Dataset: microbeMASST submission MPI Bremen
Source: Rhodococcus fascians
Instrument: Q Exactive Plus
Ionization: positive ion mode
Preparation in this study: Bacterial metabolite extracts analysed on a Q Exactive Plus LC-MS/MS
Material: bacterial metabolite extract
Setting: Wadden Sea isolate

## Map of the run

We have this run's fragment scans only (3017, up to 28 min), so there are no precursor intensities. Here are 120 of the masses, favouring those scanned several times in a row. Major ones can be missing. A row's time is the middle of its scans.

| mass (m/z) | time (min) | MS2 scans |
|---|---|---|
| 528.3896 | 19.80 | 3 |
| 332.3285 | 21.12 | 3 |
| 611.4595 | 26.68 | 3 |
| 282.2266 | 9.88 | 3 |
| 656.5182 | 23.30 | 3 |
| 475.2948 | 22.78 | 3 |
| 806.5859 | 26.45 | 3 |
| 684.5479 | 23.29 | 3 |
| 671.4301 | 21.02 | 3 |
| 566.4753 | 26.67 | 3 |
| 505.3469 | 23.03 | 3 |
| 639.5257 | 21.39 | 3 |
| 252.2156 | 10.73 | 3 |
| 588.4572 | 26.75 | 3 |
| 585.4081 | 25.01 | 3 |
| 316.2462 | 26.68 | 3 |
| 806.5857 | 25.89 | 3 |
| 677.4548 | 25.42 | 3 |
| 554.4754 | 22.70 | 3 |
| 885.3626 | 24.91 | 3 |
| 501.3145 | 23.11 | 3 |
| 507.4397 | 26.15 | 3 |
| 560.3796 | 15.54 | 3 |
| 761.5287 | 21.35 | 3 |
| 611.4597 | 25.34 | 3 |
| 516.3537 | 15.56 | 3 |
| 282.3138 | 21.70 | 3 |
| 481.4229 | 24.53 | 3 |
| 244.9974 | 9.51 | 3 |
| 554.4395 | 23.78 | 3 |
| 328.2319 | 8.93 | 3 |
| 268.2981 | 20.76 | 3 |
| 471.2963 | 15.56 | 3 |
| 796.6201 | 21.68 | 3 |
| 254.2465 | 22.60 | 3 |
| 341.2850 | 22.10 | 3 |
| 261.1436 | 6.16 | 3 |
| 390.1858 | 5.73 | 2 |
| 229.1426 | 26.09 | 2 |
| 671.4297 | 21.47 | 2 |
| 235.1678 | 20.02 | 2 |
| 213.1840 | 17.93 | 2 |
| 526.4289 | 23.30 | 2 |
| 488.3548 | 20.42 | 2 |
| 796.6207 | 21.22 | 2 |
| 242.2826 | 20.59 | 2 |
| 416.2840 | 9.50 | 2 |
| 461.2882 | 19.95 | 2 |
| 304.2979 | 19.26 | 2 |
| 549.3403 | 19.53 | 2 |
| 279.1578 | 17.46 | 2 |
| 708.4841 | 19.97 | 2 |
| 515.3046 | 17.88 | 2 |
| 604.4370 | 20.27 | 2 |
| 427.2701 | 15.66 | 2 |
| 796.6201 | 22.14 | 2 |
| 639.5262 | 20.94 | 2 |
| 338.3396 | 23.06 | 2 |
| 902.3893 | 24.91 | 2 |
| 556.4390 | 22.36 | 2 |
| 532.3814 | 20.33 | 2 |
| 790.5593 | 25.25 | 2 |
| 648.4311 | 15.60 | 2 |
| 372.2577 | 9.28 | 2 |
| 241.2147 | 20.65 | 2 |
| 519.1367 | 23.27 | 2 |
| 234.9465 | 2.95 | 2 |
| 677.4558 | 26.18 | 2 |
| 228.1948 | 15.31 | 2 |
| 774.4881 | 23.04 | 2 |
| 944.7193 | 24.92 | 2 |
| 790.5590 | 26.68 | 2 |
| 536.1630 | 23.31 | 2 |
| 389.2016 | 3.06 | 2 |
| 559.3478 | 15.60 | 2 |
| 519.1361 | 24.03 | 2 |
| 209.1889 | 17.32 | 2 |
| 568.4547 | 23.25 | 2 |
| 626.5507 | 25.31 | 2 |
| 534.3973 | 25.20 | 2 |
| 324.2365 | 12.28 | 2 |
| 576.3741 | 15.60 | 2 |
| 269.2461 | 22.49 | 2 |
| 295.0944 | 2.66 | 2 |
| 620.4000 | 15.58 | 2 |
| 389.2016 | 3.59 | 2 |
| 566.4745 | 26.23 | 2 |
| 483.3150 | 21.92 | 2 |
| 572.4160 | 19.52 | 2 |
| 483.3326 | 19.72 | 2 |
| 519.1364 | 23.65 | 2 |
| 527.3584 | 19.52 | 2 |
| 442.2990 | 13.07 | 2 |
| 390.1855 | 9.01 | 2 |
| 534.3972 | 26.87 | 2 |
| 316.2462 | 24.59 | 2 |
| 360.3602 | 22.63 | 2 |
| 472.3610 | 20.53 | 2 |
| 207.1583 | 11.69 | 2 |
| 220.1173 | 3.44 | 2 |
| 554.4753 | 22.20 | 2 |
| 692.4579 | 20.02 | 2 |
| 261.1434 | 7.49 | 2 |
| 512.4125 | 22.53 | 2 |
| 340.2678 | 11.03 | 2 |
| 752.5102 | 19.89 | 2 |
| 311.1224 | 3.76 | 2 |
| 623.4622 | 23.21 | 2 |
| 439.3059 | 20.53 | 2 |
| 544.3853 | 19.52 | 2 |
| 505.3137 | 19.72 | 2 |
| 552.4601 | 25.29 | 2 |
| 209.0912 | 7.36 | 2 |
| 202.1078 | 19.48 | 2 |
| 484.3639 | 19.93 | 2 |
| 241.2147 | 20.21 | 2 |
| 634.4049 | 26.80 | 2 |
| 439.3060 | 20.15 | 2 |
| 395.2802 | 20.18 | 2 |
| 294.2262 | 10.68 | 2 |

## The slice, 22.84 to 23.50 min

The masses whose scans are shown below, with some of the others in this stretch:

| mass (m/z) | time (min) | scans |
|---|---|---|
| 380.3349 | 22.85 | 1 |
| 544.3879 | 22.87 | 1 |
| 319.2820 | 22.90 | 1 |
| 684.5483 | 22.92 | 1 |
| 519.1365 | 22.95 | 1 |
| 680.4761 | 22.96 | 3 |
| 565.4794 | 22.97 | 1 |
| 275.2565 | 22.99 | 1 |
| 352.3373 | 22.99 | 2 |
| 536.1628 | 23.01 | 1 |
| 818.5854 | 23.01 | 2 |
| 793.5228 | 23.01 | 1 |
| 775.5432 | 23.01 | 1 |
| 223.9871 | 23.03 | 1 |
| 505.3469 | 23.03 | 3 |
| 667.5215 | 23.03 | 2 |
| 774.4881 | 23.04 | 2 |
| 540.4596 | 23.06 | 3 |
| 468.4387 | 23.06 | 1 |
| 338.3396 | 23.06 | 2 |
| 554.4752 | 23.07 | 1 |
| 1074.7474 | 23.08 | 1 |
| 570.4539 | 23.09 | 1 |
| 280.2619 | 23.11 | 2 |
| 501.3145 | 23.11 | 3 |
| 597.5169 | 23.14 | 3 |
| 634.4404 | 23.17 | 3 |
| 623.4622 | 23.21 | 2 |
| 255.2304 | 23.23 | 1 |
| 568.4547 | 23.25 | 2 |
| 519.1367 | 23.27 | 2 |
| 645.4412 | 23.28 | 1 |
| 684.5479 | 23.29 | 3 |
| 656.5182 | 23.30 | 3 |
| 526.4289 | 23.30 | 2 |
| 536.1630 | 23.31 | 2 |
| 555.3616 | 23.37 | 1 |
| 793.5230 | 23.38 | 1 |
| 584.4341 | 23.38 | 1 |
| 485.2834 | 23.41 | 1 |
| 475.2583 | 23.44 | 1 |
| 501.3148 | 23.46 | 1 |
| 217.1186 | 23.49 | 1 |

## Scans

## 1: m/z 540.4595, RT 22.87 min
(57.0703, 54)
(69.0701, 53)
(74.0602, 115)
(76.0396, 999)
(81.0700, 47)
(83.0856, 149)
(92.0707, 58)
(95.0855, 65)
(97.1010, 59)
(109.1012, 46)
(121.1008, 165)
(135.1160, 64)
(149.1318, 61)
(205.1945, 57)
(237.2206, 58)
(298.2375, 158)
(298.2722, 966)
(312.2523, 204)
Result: Assigned product ions: 312.2523 C18H34NO3+, 76.0396 C2H6NO2+. [M+H]+ of C32H61NO5; a weak lead is CC(C)CCCCCCCCCCCC(=O)OC(CCCCCCCCCC(C)C)CC(=O)NCC(=O)O or something close to it. (p = 0.51).
Structure candidates for C32H61NO5 [M+H]+, most likely first:
CC(C)CCCCCCCCCCCC(=O)OC(CCCCCCCCCC(C)C)CC(=O)NCC(=O)O, p=0.20
2-(8-pentadecanoyloxypentadecanoylamino)acetic acid, CCCCCCCCCCCCCCC(=O)OC(CCCCCCC)CCCCCCC(=O)NCC(=O)O, p=0.07
other, p=0.73

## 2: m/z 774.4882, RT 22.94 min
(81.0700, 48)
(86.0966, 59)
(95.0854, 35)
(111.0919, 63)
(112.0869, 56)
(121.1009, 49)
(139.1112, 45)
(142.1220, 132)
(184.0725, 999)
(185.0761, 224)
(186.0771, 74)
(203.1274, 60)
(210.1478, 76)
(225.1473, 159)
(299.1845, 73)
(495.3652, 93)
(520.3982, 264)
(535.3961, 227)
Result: Fragment formulas: 520.3982 C31H54NO5+, 184.0725 C5H15NO4P+. Ion formula probably C40H73NO11P+. (p = 0.63)

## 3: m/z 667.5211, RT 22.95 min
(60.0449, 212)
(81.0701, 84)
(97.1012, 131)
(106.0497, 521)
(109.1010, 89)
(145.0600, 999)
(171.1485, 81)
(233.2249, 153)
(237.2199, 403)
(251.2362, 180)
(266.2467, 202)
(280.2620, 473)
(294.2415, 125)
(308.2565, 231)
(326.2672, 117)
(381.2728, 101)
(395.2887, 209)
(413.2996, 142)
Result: Fragments: 280.2620 C18H34NO+, 237.2199 C16H29O+, 145.0600 C5H9N2O3+, 106.0497 C3H8NO3+. C38H71N2O7+; most likely C38H70N2O7 as [M+H]+. No structure assigned. (p = 0.99).
Structure candidates for C38H70N2O7 [M+H]+, most likely first:
CCCCCCC=CCCCCCCCC(=O)OC(CCCCCCCC)CCCCCCCC(=O)NCC(=O)NC(CO)C(=O)O, p=0.11
CC(C)CCCCCCCCC=CCCC(=O)OC(CCCCCCCCCCCC(C)C)CC(=O)NCC(=O)NC(CO)C(=O)O (in silico), p=0.03
other, p=0.86

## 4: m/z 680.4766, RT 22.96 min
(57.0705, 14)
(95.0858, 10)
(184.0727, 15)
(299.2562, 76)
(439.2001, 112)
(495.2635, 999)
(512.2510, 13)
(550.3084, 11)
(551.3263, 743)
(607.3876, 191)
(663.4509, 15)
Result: Assigned ions: 551.3263 C34H48O4P+, 495.2635 C30H40O4P+. Tentatively Tris(2,4-di-tert-butylphenyl)phosphate, CC(C)(C)c1ccc(OP(=O)(Oc2ccc(C(C)(C)C)cc2C(C)(C)C)Oc2ccc(C(C)(C)C)cc2C(C)(C)C)c(C(C)(C)C)c1 (C42H63O4P, [M+NH4]+). (p = 0.63).
Structure candidates for C42H63O4P [M+NH4]+, most likely first:
Tris(2,4-di-tert-butylphenyl)phosphate, CC(C)(C)c1ccc(OP(=O)(Oc2ccc(C(C)(C)C)cc2C(C)(C)C)Oc2ccc(C(C)(C)C)cc2C(C)(C)C)c(C(C)(C)C)c1, p=0.63
other, p=0.37

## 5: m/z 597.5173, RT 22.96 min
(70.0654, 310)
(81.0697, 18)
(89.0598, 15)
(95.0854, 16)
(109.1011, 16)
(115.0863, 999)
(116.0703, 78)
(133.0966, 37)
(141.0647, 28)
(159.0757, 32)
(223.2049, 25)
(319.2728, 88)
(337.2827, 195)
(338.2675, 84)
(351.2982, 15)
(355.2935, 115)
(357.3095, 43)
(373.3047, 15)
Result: Fragment formulas: 355.2935 C20H39N2O3+, 338.2675 C20H36NO3+, 319.2728 C20H35N2O+, 116.0703 C5H10NO2+, 115.0863 C5H11N2O+, 70.0654 C4H8N+. C35H69N2O5+; most likely C35H68N2O5 as [M+H]+. No structure assigned. (p = 1.00).
Structure candidates for C35H68N2O5 [M+H]+, most likely first:
CCCCCCCCCCCCC(CC(=O)NC(CCCN)C(=O)O)OC(=O)CCCCCCCCCCCC(C)C (in silico), p=0.10
CC(C)CCCCCCCCCCCC(=O)OC(CCCCCCCCCC(C)C)CC(=O)NC(CCCN)C(=O)O (in silico), p=0.05
CCCCCCCCCCCCCCC(=O)OC(CCCCCCC)CCCCCCC(=O)NC(CCCN)C(=O)O, p=0.03
5-amino-2-(9-undecanoyloxynonadecanoylamino)pentanoic acid, CCCCCCCCCCC(=O)OC(CCCCCCCCCC)CCCCCCCC(=O)NC(CCCN)C(=O)O, p=0.03
other, p=0.79

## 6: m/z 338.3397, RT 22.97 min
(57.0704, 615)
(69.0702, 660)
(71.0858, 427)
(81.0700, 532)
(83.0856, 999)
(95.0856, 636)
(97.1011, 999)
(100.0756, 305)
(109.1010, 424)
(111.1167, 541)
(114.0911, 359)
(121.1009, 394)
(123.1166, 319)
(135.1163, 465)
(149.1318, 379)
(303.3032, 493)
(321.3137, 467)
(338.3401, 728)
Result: Assigned product ions: 97.1011 C7H13+, 83.0856 C6H11+, 69.0702 C5H9+. C22H44NO+; most likely C22H43NO as [M+H]+. No structure assigned. (p = 0.96)

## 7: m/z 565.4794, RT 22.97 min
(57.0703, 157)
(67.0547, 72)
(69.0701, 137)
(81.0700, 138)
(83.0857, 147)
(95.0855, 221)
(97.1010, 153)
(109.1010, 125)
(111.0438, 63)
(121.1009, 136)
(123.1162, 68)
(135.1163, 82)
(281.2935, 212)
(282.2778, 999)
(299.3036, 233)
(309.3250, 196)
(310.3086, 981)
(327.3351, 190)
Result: Assigned product ions: 97.1010 C7H13+, 95.0855 C7H11+, 83.0857 C6H11+, 81.0700 C6H9+, 69.0701 C5H9+, 57.0703 C4H9+. Composition C35H65O5+; not identified further. Some main peaks are unassigned, so the spectrum may be mixed.

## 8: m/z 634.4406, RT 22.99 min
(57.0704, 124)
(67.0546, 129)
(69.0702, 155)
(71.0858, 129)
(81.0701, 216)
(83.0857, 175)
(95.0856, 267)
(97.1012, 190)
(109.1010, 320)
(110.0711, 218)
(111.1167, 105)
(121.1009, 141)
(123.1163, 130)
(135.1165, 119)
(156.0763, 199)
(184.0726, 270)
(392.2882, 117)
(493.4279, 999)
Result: Fragments: 184.0726 C5H15NO4P+, 109.1010 C8H13+, 97.1012 C7H13+, 95.0856 C7H11+, 83.0857 C6H11+, 81.0701 C6H9+. Composition C33H65NO8P+; not identified further. (p = 0.99) Class: Glycerophospholipids.

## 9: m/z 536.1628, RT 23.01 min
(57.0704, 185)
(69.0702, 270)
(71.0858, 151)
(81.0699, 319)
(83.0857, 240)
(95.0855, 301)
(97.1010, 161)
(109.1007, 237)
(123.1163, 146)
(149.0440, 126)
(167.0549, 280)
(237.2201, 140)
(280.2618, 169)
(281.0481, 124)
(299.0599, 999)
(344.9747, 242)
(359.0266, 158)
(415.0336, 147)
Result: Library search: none. No confident formula. Fragments with one fitting formula: 109.1007 C8H13+, 95.0855 C7H11+, 83.0857 C6H11+, 81.0699 C6H9+, 69.0702 C5H9+.

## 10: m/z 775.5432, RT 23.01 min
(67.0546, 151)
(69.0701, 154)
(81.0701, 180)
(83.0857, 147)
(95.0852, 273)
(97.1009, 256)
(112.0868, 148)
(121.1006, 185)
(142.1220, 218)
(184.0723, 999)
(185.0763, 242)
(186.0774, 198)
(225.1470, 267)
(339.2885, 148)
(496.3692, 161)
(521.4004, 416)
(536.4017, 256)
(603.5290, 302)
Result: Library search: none. No confident formula. Fragments with one fitting formula: 121.1006 C9H13+, 97.1009 C7H13+, 95.0852 C7H11+, 81.0701 C6H9+, 69.0701 C5H9+.

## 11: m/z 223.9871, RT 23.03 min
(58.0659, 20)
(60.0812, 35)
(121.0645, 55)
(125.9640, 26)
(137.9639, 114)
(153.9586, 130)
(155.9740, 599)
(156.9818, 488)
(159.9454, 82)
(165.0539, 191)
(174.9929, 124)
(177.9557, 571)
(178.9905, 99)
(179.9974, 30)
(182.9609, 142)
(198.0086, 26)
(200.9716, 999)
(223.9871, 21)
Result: Likely inorganic or metal-containing ion. (p = 0.80)

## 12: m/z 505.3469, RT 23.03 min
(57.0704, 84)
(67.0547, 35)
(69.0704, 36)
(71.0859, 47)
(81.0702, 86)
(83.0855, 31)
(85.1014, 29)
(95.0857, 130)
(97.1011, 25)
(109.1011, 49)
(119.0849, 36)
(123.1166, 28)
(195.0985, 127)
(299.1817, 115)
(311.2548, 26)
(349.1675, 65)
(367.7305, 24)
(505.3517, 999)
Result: Ion formula probably C28H50NaO6+. A better scan would help confirm this. (p = 0.74)

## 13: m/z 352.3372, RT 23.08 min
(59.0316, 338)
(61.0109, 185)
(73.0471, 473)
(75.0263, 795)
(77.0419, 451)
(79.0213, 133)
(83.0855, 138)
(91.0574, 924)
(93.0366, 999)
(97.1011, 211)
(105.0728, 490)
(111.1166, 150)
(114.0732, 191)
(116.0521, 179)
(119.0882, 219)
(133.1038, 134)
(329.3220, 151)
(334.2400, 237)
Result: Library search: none. No confident formula. Fragments with one fitting formula: 111.1166 C8H15+, 97.1011 C7H13+, 83.0855 C6H11+.

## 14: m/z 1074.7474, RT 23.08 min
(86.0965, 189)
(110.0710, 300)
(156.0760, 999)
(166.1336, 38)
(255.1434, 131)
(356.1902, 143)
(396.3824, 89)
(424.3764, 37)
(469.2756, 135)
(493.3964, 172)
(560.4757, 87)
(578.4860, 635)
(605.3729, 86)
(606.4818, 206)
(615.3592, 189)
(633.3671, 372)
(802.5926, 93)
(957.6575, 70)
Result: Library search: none. No confident formula. Fragments with one fitting formula: 156.0760 C6H10N3O2+, 110.0710 C5H8N3+, 86.0965 C5H12N+.

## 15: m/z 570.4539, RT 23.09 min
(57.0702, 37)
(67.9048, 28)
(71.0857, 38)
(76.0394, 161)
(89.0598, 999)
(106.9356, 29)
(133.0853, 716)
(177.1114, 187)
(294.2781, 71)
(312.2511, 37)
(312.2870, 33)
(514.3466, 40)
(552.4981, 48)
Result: Fragments: 177.1114 C8H17O4+, 133.0853 C6H13O3+, 89.0598 C4H9O2+. C29H64NO9+; most likely C29H60O9 as [M+NH4]+. No structure assigned. (p = 0.92).
Structure candidates for C29H60O9 [M+NH4]+, most likely first:
CCCCCCCCCCCC(C)OCCOCCOCCOCCOCCOCCOCCOCCO, p=0.26
CCCCCCCCCCCCCOCCOCCOCCOCCOCCOCCOCCOCCO, p=0.14
CCCCCCCCCCC(CC)OCCOCCOCCOCCOCCOCCOCCOCCO (in silico), p=0.04
CCCCCCC(CCCCCC)OCCOCCOCCOCCOCCOCCOCCOCCO (in silico), p=0.03
other, p=0.53

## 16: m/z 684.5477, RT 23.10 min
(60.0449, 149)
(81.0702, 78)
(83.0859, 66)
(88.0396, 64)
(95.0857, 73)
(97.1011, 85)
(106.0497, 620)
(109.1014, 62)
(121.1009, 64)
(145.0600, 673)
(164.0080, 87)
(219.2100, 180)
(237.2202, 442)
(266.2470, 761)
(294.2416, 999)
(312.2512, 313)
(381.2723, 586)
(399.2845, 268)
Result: [M+NH4]+ of C38H70N2O7; a weak lead is CCCCCCCCC=CCCCCCCCC(=O)OC(CCCCCCC)CCCCCCC(=O)NCC(=O)NC(CO)C(=O)O or something close to it. (p = 0.52) Class: Carboxylic acids and derivatives.

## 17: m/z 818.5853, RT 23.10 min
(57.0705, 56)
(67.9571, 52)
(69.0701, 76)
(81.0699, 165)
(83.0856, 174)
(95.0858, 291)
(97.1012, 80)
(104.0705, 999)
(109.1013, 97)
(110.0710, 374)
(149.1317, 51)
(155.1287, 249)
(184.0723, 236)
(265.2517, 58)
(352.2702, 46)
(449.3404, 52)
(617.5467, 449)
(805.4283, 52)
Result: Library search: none. No confident formula. Fragments with one fitting formula: 155.1287 C7H15N4+, 110.0710 C5H8N3+, 104.0705 C4H10NO2+, 95.0858 C7H11+, 83.0856 C6H11+.

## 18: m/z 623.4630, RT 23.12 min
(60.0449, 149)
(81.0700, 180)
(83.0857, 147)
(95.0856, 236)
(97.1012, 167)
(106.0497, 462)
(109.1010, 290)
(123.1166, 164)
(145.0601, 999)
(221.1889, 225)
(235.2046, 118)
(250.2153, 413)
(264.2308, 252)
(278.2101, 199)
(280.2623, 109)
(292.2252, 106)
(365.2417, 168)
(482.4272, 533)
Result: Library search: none. No confident formula. Fragments with one fitting formula: 145.0601 C5H9N2O3+, 109.1010 C8H13+, 106.0497 C3H8NO3+, 95.0856 C7H11+, 81.0700 C6H9+.

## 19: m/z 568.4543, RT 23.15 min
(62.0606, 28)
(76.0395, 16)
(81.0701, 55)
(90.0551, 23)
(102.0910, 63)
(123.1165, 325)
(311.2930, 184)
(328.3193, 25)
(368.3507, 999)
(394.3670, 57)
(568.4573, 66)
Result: Fragments: 394.3670 C25H48NO2+, 368.3507 C23H46NO2+, 311.2930 C20H39O2+, 102.0910 C5H12NO+, 81.0701 C6H9+. Composition C33H62NO6+; not identified further. (p = 0.99) Class: Fatty Acyls.

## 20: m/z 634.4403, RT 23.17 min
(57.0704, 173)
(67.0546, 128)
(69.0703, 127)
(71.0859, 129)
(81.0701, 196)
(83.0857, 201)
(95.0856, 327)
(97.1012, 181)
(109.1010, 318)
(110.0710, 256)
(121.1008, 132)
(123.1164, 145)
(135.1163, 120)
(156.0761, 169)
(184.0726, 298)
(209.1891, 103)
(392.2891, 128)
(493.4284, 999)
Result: Assigned product ions: 184.0726 C5H15NO4P+, 109.1010 C8H13+, 97.1012 C7H13+, 95.0856 C7H11+, 83.0857 C6H11+, 81.0701 C6H9+. Composition C33H65NO8P+; not identified further. (p = 0.99)

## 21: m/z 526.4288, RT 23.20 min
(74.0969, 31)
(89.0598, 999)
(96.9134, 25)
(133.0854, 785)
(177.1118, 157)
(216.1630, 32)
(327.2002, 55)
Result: C27H60NO8+; most likely C27H56O8 as [M+NH4]+. No structure assigned. (p = 0.97).
Structure candidates for C27H56O8 [M+NH4]+, most likely first:
CCCCCCCCCCCCCOCCOCCOCCOCCOCCOCCOCCO, p=0.19
CCCCCCCCCCCC(C)OCCOCCOCCOCCOCCOCCOCCO (in silico), p=0.10
other, p=0.71

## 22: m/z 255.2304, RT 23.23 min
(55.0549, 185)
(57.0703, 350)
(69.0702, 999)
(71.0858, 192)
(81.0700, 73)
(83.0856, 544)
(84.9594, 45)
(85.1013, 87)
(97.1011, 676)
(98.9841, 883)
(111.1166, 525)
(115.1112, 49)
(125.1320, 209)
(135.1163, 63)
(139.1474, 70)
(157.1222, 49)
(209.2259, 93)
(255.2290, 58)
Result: Assigned ions: 97.1011 C7H13+, 69.0702 C5H9+. Composition C16H31O2+; not identified further. (p = 1.00)

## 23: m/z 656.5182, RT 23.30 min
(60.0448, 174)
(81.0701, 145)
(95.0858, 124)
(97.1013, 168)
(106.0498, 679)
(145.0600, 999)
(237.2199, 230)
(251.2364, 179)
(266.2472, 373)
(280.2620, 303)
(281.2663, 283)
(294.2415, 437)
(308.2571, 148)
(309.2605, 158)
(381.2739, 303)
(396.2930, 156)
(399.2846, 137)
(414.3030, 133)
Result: Assigned ions: 294.2415 C18H32NO2+, 266.2472 C17H32NO+, 145.0600 C5H9N2O3+, 106.0498 C3H8NO3+. C36H70N3O7+; most likely C36H66N2O7 as [M+NH4]+. No structure assigned. (p = 0.86).
Structure candidates for C36H66N2O7 [M+NH4]+, most likely first:
CC(C)CCCCCCCC=CCCC(=O)OC(CCCCCCCCCCC(C)C)CC(=O)NCC(=O)NC(CO)C(=O)O, p=0.08
CCCCCC=CCCCCCCCC(=O)OC(CCCCCCCC)CCCCCCC(=O)NCC(=O)NC(CO)C(=O)O, p=0.05
CCCCCC=CCCCCCCCC(=O)OC(CCCCCCC)CCCCCCCC(=O)NCC(=O)NC(CO)C(=O)O (in silico), p=0.03
other, p=0.84

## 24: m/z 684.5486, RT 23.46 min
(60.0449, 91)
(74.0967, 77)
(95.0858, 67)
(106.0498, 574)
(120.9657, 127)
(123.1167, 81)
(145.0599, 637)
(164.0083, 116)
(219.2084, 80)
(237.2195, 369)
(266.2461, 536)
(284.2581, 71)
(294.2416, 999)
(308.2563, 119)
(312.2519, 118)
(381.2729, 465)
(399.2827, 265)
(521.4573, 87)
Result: Fragment formulas: 381.2729 C21H37N2O4+, 294.2416 C18H32NO2+, 145.0599 C5H9N2O3+, 106.0498 C3H8NO3+. [M+NH4]+ of C38H70N2O7; a weak lead is CCCCCCCCC=CCCCCCCCC(=O)OC(CCCCCCC)CCCCCCC(=O)NCC(=O)NC(CO)C(=O)O or something close to it. (p = 0.52)

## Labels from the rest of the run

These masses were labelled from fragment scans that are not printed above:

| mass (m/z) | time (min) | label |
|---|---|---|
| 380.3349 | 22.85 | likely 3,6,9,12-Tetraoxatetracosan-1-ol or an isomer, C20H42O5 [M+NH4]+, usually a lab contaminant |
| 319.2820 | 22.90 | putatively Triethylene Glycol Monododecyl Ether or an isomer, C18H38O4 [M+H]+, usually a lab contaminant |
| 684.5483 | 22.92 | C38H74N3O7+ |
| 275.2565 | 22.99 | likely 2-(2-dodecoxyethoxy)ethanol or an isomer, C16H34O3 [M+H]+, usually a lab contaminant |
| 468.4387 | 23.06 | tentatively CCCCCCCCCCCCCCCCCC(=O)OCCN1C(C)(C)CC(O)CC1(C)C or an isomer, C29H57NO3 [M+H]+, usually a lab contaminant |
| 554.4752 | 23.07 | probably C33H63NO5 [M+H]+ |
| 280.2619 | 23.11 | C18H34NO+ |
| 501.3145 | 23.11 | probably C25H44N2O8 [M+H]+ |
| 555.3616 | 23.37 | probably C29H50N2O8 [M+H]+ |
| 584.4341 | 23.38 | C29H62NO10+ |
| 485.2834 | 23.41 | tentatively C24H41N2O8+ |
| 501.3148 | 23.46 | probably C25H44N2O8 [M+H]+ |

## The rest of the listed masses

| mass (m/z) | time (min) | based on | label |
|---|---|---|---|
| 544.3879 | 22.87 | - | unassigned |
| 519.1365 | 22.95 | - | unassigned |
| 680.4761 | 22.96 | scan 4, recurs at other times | tentatively Tris(2,4-di-tert-butylphenyl)phosphate, C42H63O4P [M+NH4]+, usually a lab contaminant (perhaps background, or a peak's tail) |
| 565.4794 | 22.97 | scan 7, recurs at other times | probably C35H65O5+ (the spectrum may be mixed) (perhaps background, or a peak's tail) |
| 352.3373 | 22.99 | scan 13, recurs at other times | unassigned (perhaps background, or a peak's tail) |
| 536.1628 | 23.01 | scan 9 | unassigned |
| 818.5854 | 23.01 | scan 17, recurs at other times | unassigned (perhaps background, or a peak's tail) |
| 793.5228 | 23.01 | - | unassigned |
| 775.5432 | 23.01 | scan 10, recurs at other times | unassigned (perhaps background, or a peak's tail) |
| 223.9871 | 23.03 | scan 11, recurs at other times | probably an inorganic or metal-containing ion (perhaps background, or a peak's tail) |
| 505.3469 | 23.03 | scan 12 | tentatively C28H50NaO6+ |
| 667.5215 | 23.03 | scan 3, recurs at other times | probably C38H70N2O7 [M+H]+ (perhaps background, or a peak's tail) |
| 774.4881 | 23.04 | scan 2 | tentatively C40H73NO11P+ |
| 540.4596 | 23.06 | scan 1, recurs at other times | tentatively CC(C)CCCCCCCCCCCC(=O)OC(CCCCCCCCCC(C)C)CC(=O)NCC(=O)O or an isomer, C32H61NO5 [M+H]+ (perhaps background, or a peak's tail) |
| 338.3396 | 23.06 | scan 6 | probably C22H43NO [M+H]+ |
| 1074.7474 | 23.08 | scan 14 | unassigned |
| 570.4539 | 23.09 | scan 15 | probably C29H60O9 [M+NH4]+ |
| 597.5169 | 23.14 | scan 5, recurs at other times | probably C35H68N2O5 [M+H]+ (perhaps background, or a peak's tail) |
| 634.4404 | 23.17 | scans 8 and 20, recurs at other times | C33H65NO8P+ (perhaps background, or a peak's tail) |
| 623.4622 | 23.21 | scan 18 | unassigned |
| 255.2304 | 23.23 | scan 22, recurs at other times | C16H31O2+ (perhaps background, or a peak's tail) |
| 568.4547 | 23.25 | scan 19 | C33H62NO6+ |
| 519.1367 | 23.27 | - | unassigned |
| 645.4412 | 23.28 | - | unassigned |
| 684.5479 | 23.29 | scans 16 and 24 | tentatively CCCCCCCCC=CCCCCCCCC(=O)OC(CCCCCCC)CCCCCCC(=O)NCC(=O)NC(CO)C(=O)O or an isomer, C38H70N2O7 [M+NH4]+ |
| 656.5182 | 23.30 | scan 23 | probably C36H66N2O7 [M+NH4]+ |
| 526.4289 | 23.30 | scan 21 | probably C27H56O8 [M+NH4]+ |
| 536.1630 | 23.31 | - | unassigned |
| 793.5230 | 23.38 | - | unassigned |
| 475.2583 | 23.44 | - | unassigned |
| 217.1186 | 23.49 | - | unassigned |